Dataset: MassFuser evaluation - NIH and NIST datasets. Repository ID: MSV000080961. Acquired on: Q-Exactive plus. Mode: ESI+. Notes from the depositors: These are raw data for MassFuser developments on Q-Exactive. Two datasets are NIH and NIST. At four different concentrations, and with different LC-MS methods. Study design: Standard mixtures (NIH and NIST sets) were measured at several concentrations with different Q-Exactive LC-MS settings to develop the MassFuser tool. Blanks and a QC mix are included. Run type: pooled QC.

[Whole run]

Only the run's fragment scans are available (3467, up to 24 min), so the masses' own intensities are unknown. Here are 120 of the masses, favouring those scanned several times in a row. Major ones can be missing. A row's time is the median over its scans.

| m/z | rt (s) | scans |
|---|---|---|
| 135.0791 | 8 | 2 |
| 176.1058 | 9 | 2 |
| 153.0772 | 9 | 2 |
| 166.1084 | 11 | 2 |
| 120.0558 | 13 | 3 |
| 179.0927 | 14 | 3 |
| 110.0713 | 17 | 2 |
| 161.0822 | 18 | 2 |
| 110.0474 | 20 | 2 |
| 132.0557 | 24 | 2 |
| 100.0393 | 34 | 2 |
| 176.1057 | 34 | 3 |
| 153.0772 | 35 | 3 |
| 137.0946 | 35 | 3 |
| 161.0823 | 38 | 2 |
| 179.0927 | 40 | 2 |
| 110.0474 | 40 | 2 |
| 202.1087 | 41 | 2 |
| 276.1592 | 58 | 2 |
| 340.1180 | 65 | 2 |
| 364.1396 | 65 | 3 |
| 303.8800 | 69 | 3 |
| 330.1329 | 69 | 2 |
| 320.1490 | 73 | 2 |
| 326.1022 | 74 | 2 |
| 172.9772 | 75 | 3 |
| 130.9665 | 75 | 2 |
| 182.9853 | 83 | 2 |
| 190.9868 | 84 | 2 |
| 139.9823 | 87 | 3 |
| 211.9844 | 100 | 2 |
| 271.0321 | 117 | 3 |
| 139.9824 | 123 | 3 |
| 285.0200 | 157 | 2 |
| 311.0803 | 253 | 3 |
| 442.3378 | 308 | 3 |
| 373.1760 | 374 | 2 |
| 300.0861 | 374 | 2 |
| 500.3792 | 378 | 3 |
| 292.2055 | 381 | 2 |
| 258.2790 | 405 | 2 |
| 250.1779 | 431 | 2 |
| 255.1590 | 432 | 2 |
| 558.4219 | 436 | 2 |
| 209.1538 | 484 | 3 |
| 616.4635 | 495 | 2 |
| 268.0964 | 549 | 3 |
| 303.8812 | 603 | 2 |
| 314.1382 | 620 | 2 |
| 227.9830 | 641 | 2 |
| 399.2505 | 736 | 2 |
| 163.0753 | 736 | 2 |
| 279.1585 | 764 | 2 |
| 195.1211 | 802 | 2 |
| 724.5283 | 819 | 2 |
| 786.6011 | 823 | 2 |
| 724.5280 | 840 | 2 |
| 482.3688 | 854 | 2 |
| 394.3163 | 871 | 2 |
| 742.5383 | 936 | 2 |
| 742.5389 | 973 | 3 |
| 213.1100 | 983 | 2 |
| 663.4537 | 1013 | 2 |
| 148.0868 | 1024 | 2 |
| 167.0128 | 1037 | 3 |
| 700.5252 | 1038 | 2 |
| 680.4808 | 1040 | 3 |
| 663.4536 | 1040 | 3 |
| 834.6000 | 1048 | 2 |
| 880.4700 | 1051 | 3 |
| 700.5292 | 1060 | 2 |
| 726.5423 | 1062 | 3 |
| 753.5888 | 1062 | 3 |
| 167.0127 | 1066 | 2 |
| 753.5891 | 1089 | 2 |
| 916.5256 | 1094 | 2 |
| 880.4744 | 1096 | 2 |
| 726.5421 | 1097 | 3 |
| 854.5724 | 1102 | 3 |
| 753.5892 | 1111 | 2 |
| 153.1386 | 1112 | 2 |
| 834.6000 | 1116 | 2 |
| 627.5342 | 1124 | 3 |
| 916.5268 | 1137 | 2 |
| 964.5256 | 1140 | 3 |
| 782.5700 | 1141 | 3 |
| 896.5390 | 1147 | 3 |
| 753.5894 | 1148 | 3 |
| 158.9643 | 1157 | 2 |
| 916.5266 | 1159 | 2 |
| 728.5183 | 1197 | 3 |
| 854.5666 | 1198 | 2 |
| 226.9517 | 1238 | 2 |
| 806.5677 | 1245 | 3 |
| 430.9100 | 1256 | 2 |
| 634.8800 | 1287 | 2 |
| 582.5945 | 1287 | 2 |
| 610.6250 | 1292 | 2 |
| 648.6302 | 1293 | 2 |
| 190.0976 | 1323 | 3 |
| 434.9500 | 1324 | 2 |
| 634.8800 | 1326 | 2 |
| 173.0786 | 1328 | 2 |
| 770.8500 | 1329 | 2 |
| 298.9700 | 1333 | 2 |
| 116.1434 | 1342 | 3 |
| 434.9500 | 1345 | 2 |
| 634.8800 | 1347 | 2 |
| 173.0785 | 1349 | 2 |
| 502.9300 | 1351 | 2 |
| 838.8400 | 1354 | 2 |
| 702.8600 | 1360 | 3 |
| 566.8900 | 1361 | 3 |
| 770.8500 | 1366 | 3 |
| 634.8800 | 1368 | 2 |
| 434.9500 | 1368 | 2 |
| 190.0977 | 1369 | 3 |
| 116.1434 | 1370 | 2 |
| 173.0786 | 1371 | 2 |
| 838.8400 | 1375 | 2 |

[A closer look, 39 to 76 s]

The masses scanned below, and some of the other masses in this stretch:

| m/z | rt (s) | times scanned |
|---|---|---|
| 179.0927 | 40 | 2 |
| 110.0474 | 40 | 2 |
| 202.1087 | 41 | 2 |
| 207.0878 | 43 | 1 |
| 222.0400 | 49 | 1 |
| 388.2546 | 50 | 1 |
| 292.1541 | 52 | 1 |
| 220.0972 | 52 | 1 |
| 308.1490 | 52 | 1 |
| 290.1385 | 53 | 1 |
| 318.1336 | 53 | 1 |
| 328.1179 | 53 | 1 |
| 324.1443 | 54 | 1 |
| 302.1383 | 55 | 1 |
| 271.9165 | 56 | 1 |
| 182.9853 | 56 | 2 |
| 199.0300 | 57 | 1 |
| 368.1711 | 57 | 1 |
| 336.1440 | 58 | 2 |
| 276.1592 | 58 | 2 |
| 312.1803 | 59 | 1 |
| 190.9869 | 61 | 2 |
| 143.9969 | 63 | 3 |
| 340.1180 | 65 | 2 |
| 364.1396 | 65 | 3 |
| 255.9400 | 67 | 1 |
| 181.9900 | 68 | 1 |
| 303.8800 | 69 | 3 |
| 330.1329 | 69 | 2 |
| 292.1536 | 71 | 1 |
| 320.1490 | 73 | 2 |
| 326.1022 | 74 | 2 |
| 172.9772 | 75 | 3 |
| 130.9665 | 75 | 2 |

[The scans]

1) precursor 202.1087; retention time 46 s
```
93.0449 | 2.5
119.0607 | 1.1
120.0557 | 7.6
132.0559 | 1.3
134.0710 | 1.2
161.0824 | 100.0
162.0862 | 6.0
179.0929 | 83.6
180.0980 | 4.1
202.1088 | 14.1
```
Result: Fragment formulas: 161.0824 C8H9N4+, 120.0557 C6H6N3+. Ion formula C10H12N5+; adduct and structure open. Estimated probability 1.00.

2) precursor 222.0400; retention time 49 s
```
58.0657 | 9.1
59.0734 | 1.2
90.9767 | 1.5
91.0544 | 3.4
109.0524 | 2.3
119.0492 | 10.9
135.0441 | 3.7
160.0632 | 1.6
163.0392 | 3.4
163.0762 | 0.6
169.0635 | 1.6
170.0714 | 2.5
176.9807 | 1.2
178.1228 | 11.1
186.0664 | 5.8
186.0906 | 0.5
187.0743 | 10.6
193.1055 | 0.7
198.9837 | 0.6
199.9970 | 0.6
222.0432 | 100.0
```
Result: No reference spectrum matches. No formula scored well.

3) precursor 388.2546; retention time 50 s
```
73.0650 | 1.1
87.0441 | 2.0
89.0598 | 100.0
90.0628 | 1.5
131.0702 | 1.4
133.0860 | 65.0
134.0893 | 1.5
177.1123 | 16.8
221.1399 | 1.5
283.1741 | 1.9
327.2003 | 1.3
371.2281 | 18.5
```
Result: Octaethylene glycol, OCCOCCOCCOCCOCCOCCOCCOCCO; C16H34O9, [M+NH4]+. No standard was run. Estimated probability 0.91. Class: Organooxygen compounds.
Ranked candidates for C16H34O9 [M+NH4]+:
Octaethylene glycol, OCCOCCOCCOCCOCCOCCOCCOCCO: 0.91
not listed: 0.09

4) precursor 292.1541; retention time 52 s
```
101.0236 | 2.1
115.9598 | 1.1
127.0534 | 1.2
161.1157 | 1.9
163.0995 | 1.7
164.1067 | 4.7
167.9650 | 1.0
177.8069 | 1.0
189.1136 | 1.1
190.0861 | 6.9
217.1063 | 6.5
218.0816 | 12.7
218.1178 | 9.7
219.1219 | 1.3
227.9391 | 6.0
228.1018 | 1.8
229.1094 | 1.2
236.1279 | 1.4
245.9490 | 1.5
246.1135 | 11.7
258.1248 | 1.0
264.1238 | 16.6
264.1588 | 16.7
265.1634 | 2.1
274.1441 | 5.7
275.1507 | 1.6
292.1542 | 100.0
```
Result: Ion formula C16H22NO4+; adduct and structure open. Estimated probability 0.99.

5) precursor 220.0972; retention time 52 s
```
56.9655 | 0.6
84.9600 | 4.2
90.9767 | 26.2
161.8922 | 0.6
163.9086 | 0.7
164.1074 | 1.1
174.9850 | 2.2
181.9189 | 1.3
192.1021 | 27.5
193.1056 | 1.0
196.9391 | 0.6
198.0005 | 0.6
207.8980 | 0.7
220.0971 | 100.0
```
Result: Tentative composition C12H14NO3+. This spectrum alone may not be enough to confirm it.

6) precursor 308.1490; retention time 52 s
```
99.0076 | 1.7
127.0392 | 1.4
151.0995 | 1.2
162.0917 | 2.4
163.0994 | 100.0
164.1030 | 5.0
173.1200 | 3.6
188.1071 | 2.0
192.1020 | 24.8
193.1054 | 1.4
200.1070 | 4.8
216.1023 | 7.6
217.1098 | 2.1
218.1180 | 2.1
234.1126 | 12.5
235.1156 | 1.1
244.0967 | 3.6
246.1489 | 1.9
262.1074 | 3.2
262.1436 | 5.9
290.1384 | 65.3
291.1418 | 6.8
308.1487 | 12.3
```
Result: Fragment formulas: 290.1384 C16H20NO4+, 262.1436 C15H20NO3+, 234.1126 C13H16NO3+, 216.1023 C13H14NO2+, 200.1070 C13H14NO+, 192.1020 C11H14NO2+. Ion formula C16H22NO5+; adduct and structure open. Estimated probability 0.99.

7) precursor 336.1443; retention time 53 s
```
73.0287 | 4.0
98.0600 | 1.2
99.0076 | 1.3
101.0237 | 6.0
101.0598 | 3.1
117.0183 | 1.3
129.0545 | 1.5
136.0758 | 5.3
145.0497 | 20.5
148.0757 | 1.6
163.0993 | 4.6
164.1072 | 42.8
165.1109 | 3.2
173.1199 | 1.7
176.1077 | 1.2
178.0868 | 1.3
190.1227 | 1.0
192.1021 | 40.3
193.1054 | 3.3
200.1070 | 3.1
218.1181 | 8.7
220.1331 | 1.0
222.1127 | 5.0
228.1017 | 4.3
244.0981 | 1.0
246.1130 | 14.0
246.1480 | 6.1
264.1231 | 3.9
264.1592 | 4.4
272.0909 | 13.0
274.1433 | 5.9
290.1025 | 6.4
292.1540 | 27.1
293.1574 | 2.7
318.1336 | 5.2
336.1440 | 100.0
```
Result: Likely formula C17H21NO6 ([M+H]+, ion C17H22NO6+). Estimated probability 0.91.

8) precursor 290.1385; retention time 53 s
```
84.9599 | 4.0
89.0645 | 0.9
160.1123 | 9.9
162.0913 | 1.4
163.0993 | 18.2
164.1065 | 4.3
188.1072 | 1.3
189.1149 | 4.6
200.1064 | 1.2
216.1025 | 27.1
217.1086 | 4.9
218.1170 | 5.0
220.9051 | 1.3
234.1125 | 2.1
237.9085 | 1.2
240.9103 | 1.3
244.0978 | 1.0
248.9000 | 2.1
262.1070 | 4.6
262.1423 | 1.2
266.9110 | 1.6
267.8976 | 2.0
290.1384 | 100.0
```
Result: Likely formula C16H19NO4 ([M+H]+, ion C16H20NO4+). Estimated probability 0.72.

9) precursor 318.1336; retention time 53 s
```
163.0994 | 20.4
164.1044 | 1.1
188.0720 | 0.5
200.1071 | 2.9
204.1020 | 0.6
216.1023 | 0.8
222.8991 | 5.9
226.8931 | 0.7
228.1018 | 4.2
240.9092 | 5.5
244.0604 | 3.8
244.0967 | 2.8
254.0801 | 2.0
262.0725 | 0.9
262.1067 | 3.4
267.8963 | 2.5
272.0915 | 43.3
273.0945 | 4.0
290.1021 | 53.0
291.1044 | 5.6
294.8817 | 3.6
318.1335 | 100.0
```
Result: Comes out with scan 7, and the two masses fit one molecule, C17H21NO6, as [M+H]+ there and [M+H-H2O]+ here. The ion is then C17H20NO5+.

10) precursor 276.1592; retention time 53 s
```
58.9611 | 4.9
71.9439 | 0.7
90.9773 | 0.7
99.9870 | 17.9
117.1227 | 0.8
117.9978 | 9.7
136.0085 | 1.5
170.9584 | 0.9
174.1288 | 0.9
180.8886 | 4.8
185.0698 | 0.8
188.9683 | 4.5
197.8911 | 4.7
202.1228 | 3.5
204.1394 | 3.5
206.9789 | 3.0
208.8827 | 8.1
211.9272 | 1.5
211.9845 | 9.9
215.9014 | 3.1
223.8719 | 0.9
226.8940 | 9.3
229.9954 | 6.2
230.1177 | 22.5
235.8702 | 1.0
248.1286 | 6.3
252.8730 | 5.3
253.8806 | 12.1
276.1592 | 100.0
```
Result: Fragment formulas: 248.1286 C14H18NO3+, 230.1177 C14H16NO2+, 202.1228 C13H16NO+. Likely formula C16H21NO3 ([M+H]+, ion C16H22NO3+).

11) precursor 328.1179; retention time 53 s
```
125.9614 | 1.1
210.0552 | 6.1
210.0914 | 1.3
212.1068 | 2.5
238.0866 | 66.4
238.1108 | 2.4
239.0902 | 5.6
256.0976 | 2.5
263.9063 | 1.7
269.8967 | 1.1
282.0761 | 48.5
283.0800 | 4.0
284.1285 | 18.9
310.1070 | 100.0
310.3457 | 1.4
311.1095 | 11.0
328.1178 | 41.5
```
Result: Peaks explained: 310.1070 C18H16NO4+, 284.1285 C17H18NO3+, 282.0761 C16H12NO4+, 238.0866 C15H12NO2+, 210.0552 C13H8NO2+. Likely formula C18H17NO5 ([M+H]+, ion C18H18NO5+). Estimated probability 0.98.

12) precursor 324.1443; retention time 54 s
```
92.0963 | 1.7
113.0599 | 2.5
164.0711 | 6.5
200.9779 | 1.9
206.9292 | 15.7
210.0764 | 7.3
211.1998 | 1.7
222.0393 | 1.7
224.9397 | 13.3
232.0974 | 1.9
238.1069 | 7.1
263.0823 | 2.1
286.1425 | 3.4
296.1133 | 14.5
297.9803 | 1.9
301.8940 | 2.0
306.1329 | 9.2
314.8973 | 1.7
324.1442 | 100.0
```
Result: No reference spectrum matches. No formula scored well. Mass differences fit H2O to 306.1329, C2H4 to 296.1133.

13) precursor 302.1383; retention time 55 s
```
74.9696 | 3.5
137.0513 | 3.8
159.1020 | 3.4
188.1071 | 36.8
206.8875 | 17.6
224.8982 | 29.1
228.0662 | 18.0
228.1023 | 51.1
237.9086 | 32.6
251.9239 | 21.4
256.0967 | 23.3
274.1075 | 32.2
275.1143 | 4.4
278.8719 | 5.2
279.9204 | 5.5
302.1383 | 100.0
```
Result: Tentative composition C17H20NO4+. Estimated probability 0.80.

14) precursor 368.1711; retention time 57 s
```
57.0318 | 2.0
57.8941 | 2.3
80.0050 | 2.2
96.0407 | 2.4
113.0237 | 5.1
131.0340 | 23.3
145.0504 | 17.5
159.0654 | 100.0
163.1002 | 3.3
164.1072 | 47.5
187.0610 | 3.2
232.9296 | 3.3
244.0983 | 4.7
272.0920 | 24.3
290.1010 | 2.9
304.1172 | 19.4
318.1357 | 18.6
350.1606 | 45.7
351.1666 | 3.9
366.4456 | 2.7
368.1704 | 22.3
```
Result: Peaks explained: 350.1606 C18H24NO6+, 304.1172 C16H18NO5+, 272.0920 C15H14NO4+, 164.1072 C10H14NO+, 159.0654 C7H11O4+, 131.0340 C5H7O4+. Likely formula C18H25NO7 ([M+H]+, ion C18H26NO7+). Estimated probability 0.86.

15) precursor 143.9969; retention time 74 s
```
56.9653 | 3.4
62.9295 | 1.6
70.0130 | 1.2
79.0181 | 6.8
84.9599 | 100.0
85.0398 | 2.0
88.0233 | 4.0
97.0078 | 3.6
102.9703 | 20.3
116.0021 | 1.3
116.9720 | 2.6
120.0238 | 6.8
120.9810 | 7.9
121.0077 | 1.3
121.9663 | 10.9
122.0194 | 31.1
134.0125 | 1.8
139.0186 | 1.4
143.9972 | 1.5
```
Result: Reads as inorganic or metal-containing ion. Estimated probability 0.80.

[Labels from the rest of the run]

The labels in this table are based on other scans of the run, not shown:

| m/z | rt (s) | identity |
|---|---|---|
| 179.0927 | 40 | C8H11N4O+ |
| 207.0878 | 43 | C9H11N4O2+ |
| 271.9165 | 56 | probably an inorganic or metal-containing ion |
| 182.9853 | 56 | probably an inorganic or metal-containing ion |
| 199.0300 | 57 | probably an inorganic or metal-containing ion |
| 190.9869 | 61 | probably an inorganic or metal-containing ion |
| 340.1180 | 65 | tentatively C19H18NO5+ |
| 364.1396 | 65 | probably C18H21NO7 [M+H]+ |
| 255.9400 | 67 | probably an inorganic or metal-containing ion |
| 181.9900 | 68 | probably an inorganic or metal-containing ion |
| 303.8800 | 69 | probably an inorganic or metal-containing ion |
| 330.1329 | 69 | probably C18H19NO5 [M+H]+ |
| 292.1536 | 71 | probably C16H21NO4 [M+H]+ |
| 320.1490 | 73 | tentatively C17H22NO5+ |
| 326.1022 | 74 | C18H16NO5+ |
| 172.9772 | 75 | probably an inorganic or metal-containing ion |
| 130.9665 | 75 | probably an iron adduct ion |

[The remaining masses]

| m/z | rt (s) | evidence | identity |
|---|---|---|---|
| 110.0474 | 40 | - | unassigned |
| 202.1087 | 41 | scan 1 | C10H12N5+ |
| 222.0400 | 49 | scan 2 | unassigned |
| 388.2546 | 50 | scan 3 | Octaethylene glycol, C16H34O9 [M+NH4]+, usually a lab contaminant |
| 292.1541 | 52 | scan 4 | C16H22NO4+ |
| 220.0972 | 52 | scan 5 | tentatively C12H14NO3+ |
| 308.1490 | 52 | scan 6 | C16H22NO5+ |
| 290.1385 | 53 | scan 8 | probably C16H19NO4 [M+H]+ |
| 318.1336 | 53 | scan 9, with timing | probably [M+H-H2O]+ of the molecule that gives 336.1440 (C17H21NO6) |
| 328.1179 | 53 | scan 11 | probably C18H17NO5 [M+H]+ |
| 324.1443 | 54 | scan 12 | unassigned |
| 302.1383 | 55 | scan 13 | tentatively C17H20NO4+ |
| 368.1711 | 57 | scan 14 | probably C18H25NO7 [M+H]+ |
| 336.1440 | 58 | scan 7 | probably C17H21NO6 [M+H]+ |
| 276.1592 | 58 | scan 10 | probably C16H21NO3 [M+H]+ |
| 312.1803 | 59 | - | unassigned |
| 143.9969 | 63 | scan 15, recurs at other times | probably an inorganic or metal-containing ion (perhaps background, or a peak's tail) |

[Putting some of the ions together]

- At 58 s, 2 masses probably come from one molecule, C17H21NO6: 336.1440 [M+H]+ and 318.1336 [M+H-H2O]+.